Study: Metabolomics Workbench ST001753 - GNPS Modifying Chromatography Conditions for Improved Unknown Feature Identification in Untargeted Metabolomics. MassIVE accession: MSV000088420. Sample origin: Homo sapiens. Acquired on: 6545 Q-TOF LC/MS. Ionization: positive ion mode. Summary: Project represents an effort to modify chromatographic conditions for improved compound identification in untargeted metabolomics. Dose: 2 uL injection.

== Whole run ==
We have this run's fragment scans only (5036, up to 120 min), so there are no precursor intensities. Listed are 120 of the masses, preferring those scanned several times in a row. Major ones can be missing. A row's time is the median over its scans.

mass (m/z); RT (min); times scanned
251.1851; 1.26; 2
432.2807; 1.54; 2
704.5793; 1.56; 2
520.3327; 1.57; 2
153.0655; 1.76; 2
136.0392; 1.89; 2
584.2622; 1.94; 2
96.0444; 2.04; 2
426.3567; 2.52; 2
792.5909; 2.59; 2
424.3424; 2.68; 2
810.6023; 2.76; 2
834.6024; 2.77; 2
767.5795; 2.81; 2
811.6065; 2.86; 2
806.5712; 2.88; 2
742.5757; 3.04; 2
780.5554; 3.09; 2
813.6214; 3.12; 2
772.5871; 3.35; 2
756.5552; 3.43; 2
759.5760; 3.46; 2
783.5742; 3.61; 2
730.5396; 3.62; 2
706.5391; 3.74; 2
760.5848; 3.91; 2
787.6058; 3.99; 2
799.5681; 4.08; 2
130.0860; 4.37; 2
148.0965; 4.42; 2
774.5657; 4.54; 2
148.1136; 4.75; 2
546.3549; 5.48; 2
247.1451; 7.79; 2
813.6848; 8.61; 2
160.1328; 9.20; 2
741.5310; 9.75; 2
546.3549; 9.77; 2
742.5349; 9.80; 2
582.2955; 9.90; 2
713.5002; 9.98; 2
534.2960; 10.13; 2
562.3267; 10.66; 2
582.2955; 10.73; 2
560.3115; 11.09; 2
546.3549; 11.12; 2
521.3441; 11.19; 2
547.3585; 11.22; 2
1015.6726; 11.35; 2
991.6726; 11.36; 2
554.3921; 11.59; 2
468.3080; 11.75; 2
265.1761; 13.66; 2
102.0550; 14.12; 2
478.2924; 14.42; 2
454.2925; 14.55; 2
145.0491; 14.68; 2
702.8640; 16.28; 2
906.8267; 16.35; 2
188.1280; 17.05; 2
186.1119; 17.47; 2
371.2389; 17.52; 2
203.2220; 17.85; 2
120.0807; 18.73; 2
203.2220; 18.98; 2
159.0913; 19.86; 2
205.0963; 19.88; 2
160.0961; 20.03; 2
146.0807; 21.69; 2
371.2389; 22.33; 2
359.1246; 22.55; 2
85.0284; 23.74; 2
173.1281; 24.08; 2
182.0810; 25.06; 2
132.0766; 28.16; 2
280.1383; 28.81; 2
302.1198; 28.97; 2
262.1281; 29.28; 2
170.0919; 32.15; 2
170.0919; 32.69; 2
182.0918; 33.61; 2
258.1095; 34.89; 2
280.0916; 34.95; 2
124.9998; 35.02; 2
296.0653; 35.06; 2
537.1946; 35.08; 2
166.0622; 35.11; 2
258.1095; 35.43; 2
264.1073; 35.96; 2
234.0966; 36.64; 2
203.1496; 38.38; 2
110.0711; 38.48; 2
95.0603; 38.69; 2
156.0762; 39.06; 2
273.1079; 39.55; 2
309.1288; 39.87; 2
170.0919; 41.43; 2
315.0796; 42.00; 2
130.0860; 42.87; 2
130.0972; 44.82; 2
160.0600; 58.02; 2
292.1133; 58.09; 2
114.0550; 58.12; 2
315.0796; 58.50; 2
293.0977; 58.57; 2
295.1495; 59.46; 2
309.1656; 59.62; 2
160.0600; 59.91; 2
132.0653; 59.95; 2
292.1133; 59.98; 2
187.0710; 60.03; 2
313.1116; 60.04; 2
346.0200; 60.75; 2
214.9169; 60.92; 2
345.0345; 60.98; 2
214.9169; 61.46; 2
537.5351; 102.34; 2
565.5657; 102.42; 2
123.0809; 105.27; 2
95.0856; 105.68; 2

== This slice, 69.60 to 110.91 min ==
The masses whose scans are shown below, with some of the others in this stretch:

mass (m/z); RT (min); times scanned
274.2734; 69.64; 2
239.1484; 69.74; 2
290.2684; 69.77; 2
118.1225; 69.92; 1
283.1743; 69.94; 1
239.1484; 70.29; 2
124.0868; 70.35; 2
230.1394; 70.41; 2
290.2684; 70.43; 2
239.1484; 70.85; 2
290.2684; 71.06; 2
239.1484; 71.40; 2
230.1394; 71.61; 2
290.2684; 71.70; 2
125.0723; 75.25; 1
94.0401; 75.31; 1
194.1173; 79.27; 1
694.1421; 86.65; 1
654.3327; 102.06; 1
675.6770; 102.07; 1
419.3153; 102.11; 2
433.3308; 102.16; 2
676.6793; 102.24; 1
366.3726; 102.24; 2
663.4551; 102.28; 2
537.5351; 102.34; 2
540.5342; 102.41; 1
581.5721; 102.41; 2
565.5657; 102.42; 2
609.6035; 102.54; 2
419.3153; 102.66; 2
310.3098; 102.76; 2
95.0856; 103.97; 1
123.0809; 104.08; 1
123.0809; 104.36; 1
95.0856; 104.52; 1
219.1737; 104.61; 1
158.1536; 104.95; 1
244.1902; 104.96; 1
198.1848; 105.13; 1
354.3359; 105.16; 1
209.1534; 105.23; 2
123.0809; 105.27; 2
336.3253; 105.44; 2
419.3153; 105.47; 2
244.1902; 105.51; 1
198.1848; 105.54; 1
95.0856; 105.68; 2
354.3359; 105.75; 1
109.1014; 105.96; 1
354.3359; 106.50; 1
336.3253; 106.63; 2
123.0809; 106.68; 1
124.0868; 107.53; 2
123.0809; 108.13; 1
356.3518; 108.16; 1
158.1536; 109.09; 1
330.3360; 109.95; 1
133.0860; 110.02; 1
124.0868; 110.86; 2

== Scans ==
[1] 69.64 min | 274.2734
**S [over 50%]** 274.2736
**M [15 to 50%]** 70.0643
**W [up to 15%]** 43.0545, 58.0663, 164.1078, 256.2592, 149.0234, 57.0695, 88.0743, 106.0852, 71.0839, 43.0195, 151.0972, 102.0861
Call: Likely formula C16H35NO2 ([M+H]+, ion C16H36NO2+). Confidence 0.90.
Ranked candidates:
  Lauryldiethanolamine, CCCCCCCCCCCCN(CCO)CCO as [M+H]+ 0.33
  Palmitic acid, CCCCCCCCCCCCCCCC(=O)O as [M+NH4]+ 0.04
  something else 0.63

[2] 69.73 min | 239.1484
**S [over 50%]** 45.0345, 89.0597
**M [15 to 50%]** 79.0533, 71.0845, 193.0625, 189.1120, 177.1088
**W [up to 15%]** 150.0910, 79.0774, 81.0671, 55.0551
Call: Composition C10H23O6+; not identified further. A better scan would help confirm this.

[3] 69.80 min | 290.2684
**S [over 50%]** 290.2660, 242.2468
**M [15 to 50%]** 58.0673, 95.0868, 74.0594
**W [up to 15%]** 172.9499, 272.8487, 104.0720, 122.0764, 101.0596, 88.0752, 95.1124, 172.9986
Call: Fragments with one fitting formula: 88.0752 C4H10NO+, 74.0594 C3H8NO+. No confident formula. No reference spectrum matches.

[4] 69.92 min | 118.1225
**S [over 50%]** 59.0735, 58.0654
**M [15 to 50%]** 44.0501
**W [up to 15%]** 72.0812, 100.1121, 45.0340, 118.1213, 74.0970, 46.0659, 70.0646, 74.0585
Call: Precursor loses C2H6O to 72.0812. Peaks explained: 100.1121 C6H14N+, 72.0812 C4H10N+, 58.0654 C3H8N+, 44.0501 C2H6N+. [M+H]+ of C6H15NO, probably N,N-Diethylethanolamine, CCN(CC)CCO. Confidence 0.80.
Ranked candidates for C6H15NO [M+H]+:
  N,N-Diethylethanolamine, CCN(CC)CCO 0.80
  something else 0.20

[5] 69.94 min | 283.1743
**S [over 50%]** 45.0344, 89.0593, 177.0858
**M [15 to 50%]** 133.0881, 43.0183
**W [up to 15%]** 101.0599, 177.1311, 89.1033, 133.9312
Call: Fragments with one fitting formula: 89.0593 C4H9O2+, 43.0183 C2H3O+. Often a marker: 89.0593 (polyethylene glycol unit); isomers are possible. No confident formula. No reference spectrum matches.

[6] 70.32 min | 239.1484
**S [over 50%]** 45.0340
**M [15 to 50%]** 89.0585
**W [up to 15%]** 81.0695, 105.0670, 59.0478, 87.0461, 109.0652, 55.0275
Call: Assigned ions: 109.0652 C7H9O+, 89.0585 C4H9O2+, 81.0695 C6H9+, 45.0340 C2H5O+. Likely pentaethylene glycol, OCCOCCOCCOCCOCCO or a close isomer (C10H22O6, [M+H]+). Confidence 0.84. Class: Organooxygen compounds.
Ranked candidates for C10H22O6 [M+H]+:
  pentaethylene glycol, OCCOCCOCCOCCOCCO 0.40
  something else 0.60

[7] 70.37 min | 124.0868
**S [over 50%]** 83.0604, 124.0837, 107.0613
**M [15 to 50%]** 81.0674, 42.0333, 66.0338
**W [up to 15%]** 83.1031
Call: Precursor loses NH3 to 107.0613. Fragments with one fitting formula: 83.0604 C4H7N2+, 66.0338 C4H4N+, 42.0333 C2H4N+. No confident formula. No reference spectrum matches.

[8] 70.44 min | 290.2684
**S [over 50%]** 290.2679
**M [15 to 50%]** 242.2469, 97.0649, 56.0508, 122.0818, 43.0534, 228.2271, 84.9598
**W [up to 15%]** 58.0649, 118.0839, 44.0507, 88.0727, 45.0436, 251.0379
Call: Tentative composition C16H36NO3+. Confidence 0.70.

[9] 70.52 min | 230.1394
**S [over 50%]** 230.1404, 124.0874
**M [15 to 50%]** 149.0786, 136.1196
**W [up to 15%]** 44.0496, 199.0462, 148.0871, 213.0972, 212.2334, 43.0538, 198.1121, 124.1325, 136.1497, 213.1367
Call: Composition C12H16N5+; not identified further. A better scan would help confirm this. Confidence 0.92.

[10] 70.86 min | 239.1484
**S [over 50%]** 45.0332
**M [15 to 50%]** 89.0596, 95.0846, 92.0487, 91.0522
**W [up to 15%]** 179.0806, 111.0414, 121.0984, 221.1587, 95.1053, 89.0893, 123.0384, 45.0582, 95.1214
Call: [M+H]+ of C10H22O6, probably pentaethylene glycol, OCCOCCOCCOCCOCCO. A better scan would help confirm this. Confidence 0.76.
Ranked candidates for C10H22O6 [M+H]+:
  pentaethylene glycol, OCCOCCOCCOCCOCCO 0.76
  something else 0.24

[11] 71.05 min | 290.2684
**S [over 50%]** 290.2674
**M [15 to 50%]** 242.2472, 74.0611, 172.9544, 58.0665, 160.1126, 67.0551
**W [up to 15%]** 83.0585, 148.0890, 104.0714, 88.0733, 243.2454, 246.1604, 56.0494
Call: Assigned ions: 242.2472 C15H32NO+, 56.0494 C3H6N+. Tentative composition C16H36NO3+.

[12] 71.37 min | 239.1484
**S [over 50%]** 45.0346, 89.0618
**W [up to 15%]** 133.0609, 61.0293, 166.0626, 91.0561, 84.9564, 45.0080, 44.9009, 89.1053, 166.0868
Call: Composition C10H23O6+; not identified further. A better scan would help confirm this.

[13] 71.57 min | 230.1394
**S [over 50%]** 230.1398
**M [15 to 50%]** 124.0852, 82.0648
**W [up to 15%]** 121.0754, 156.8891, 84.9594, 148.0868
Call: Composition C12H16N5+; not identified further. A better scan would help confirm this.

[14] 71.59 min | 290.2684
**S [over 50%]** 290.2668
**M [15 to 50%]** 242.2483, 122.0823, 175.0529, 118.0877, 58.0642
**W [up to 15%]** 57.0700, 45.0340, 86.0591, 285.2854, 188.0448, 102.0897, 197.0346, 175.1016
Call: Tentative composition C16H36NO3+. Confidence 0.70.

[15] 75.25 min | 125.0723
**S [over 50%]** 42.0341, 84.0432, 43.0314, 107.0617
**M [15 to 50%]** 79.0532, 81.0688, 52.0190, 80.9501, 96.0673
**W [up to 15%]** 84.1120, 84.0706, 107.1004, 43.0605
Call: Precursor loses H2O to 107.0617. Fragments with one fitting formula: 52.0190 C3H2N+, 42.0341 C2H4N+. No confident formula. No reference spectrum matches.

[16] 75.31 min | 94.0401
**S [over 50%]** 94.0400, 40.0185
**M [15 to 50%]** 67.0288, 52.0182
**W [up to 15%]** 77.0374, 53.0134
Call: Precursor loses HCN to 67.0288. Likely formula C4H3N3 ([M+H]+, ion C4H4N3+). Confidence 0.90.

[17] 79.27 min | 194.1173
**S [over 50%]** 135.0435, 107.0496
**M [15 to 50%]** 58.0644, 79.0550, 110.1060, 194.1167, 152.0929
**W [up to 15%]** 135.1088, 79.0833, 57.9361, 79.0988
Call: Assigned ions: 135.0435 C8H7O2+, 107.0496 C7H7O+, 79.0550 C6H7+, 58.0644 C3H8N+. Composition C11H16NO2+; not identified further. Confidence 1.00.

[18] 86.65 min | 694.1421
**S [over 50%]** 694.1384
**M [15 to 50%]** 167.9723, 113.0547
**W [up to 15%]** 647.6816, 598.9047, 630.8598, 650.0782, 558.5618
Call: Likely inorganic or metal-containing ion. Confidence 0.65.

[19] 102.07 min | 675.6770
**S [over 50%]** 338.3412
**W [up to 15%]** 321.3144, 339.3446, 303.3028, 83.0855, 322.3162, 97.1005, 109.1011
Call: Composition C44H87N2O2+; not identified further. Confidence 0.99.

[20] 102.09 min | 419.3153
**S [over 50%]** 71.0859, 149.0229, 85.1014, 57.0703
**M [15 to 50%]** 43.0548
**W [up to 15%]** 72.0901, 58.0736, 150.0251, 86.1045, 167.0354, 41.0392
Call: Assigned ions: 149.0229 C8H5O3+, 85.1014 C6H13+, 71.0859 C5H11+, 57.0703 C4H9+, 43.0548 C3H7+. [M+H]+ of Bis(3,5,5-trimethylhexyl) phthalate (C26H42O4); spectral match. CC(CCOC(=O)c1ccccc1C(=O)OCCC(C)CC(C)(C)C)CC(C)(C)C Regioisomers cannot be ruled out by MS2.

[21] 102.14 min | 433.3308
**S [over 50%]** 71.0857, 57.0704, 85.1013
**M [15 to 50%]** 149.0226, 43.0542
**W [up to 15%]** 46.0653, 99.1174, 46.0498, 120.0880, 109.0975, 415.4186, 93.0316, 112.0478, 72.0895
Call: Composition C27H45O4+; not identified further. Confidence 1.00.

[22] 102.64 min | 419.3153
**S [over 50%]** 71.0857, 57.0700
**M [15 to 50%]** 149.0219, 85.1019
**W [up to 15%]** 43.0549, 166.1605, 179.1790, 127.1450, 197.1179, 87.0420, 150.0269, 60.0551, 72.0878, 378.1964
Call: Assigned product ions: 71.0857 C5H11+, 57.0700 C4H9+. Neutral formula C26H42O4 ([M+H]+); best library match Bis(3,5,5-trimethylhexyl) phthalate, SMILES CC(CCOC(=O)c1ccccc1C(=O)OCCC(C)CC(C)(C)C)CC(C)(C)C. Regioisomers cannot be ruled out by MS2.

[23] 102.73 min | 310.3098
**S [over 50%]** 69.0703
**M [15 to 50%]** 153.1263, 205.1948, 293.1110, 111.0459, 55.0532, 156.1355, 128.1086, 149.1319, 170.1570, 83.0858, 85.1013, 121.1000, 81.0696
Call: Assigned product ions: 153.1263 C10H17O+, 149.1319 C11H17+, 69.0703 C5H9+, 55.0532 C4H7+. Composition C20H40NO+; not identified further. Confidence 0.97.

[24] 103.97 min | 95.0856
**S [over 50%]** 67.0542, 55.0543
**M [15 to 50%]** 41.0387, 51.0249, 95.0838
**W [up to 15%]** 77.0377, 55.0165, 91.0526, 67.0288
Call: Fragments: 67.0542 C5H7+, 55.0543 C4H7+. Composition C7H11+; not identified further. Confidence 1.00.

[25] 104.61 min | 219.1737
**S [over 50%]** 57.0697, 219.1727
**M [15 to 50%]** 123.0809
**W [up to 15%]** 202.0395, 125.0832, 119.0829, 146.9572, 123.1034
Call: Composition C15H23O+; not identified further. Confidence 0.98.

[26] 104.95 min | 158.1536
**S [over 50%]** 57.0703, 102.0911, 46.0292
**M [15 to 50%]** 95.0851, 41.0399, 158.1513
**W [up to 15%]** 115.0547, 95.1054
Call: Likely formula C9H19NO ([M+H]+, ion C9H20NO+). Confidence 0.99.

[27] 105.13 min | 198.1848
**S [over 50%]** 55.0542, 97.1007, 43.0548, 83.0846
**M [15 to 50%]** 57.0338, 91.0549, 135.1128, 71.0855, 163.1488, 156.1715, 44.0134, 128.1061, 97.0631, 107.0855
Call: Likely formula C12H23NO ([M+H]+, ion C12H24NO+). Confidence 0.89.
Ranked candidates for C12H23NO [M+H]+:
  Azacyclotridecan-2-one, O=C1CCCCCCCCCCCN1 0.26
  4-nonylazetidin-2-one, CCCCCCCCCC1CC(=O)N1 0.04
  something else 0.70

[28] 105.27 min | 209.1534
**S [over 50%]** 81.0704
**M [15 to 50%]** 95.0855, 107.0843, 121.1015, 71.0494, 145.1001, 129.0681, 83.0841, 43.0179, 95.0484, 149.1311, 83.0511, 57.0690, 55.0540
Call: Composition C13H21O2+; not identified further. Confidence 0.99.

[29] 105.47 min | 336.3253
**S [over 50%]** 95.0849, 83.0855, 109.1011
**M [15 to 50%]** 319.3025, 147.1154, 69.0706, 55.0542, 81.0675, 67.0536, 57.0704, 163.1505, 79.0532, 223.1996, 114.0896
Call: Composition C22H42NO+; not identified further. Confidence 0.97.

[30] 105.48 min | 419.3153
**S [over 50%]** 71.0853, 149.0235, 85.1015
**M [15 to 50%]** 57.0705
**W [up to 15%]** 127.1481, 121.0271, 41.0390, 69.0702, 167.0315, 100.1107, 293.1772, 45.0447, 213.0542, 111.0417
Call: Peaks explained: 149.0235 C8H5O3+, 85.1015 C6H13+, 71.0853 C5H11+, 57.0705 C4H9+. Putatively Diisononyl phthalate (C26H42O4, [M+H]+): CC(C)CCCCCCOC(=O)c1ccccc1C(=O)OCCCCCCC(C)C A positional isomer or stereoisomer could give the same spectrum.

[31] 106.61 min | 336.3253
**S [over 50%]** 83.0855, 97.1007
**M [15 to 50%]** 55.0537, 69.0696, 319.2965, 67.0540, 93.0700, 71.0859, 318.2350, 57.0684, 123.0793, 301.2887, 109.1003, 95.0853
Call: Fragments: 97.1007 C7H13+, 83.0855 C6H11+, 55.0537 C4H7+. Composition C22H42NO+; not identified further. Confidence 0.97.

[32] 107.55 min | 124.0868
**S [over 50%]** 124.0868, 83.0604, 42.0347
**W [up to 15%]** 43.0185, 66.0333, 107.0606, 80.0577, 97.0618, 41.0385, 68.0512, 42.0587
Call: Composition C6H10N3+; not identified further. A better scan would help confirm this. Confidence 0.96.

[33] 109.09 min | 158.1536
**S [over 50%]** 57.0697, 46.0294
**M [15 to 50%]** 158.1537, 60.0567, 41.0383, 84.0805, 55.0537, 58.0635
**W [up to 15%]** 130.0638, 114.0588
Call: Likely formula C9H19NO ([M+H]+, ion C9H20NO+). Confidence 0.83. Class: Carboxylic acids and derivatives.

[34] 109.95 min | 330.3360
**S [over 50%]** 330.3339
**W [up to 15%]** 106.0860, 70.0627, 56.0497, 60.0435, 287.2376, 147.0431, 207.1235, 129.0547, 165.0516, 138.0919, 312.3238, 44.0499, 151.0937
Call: Composition C20H44NO2+; not identified further.

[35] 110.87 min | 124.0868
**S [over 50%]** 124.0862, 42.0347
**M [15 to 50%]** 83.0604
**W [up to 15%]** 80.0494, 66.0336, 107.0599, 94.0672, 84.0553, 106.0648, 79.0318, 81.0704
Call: Composition C6H10N3+; not identified further.

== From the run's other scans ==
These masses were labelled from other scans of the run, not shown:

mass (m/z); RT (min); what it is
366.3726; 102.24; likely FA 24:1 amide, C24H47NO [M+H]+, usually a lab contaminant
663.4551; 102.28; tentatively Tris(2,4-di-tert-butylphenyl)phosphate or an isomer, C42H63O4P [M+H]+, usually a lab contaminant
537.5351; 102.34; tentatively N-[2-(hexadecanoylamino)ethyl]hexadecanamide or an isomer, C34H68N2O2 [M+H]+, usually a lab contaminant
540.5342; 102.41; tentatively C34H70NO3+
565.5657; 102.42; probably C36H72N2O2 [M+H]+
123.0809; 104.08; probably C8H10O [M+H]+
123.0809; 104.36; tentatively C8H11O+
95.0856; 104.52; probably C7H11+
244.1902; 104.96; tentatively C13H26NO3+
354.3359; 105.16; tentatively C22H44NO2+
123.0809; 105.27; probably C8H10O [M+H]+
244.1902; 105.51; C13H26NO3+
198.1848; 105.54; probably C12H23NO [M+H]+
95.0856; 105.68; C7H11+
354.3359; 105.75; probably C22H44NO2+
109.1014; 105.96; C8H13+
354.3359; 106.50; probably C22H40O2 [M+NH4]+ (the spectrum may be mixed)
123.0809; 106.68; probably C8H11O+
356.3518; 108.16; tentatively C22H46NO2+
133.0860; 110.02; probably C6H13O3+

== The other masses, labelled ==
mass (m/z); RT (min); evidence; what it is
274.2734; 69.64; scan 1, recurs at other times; probably C16H35NO2 [M+H]+ (perhaps background, or a peak's tail)
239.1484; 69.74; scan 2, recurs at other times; probably C10H23O6+ (perhaps background, or a peak's tail)
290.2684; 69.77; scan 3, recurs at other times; unlabelled (perhaps background, or a peak's tail)
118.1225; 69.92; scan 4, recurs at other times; likely N,N-Diethylethanolamine, C6H15NO [M+H]+, usually a lab contaminant (perhaps background, or a peak's tail)
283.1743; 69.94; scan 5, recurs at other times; unlabelled (perhaps background, or a peak's tail)
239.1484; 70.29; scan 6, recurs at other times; likely pentaethylene glycol or an isomer, C10H22O6 [M+H]+, usually a lab contaminant (perhaps background, or a peak's tail)
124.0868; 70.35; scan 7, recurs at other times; unlabelled (perhaps background, or a peak's tail)
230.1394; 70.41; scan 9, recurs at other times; probably C12H16N5+ (perhaps background, or a peak's tail)
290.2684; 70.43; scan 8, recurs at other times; tentatively C16H36NO3+ (perhaps background, or a peak's tail)
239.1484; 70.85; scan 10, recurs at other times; likely pentaethylene glycol, C10H22O6 [M+H]+, usually a lab contaminant (perhaps background, or a peak's tail)
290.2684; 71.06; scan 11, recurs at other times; tentatively C16H36NO3+ (perhaps background, or a peak's tail)
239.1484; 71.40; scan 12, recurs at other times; probably C10H23O6+ (perhaps background, or a peak's tail)
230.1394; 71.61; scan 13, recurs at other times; probably C12H16N5+ (perhaps background, or a peak's tail)
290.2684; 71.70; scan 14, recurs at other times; tentatively C16H36NO3+ (perhaps background, or a peak's tail)
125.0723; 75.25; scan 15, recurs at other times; unlabelled (perhaps background, or a peak's tail)
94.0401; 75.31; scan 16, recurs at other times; probably C4H3N3 [M+H]+ (perhaps background, or a peak's tail)
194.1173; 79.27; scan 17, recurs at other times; C11H16NO2+ (perhaps background, or a peak's tail)
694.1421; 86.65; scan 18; probably an inorganic or metal-containing ion
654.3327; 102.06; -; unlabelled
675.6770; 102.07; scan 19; C44H87N2O2+
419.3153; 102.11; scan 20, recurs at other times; putatively Bis(3,5,5-trimethylhexyl) phthalate or an isomer, C26H42O4 [M+H]+, usually a lab contaminant (perhaps background, or a peak's tail)
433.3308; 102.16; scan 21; C27H45O4+
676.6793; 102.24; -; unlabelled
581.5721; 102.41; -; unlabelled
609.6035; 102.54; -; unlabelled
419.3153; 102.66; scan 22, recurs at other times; putatively Bis(3,5,5-trimethylhexyl) phthalate or an isomer, C26H42O4 [M+H]+, usually a lab contaminant (perhaps background, or a peak's tail)
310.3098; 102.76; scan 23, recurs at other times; C20H40NO+ (perhaps background, or a peak's tail)
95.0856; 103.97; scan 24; C7H11+
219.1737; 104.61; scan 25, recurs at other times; C15H23O+ (perhaps background, or a peak's tail)
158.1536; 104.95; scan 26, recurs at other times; probably C9H19NO [M+H]+ (perhaps background, or a peak's tail)
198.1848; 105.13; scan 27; probably C12H23NO [M+H]+
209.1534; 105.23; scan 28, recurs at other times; C13H21O2+ (perhaps background, or a peak's tail)
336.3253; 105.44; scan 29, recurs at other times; C22H42NO+ (perhaps background, or a peak's tail)
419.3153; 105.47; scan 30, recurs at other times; putatively Diisononyl phthalate or an isomer, C26H42O4 [M+H]+, usually a lab contaminant (perhaps background, or a peak's tail)
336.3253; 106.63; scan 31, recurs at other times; C22H42NO+ (perhaps background, or a peak's tail)
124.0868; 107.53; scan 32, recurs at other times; probably C6H10N3+ (perhaps background, or a peak's tail)
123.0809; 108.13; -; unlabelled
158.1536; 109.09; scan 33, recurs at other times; probably C9H19NO [M+H]+ (perhaps background, or a peak's tail)
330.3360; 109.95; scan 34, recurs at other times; probably C20H44NO2+ (perhaps background, or a peak's tail)
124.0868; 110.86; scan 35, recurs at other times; probably C6H10N3+ (perhaps background, or a peak's tail)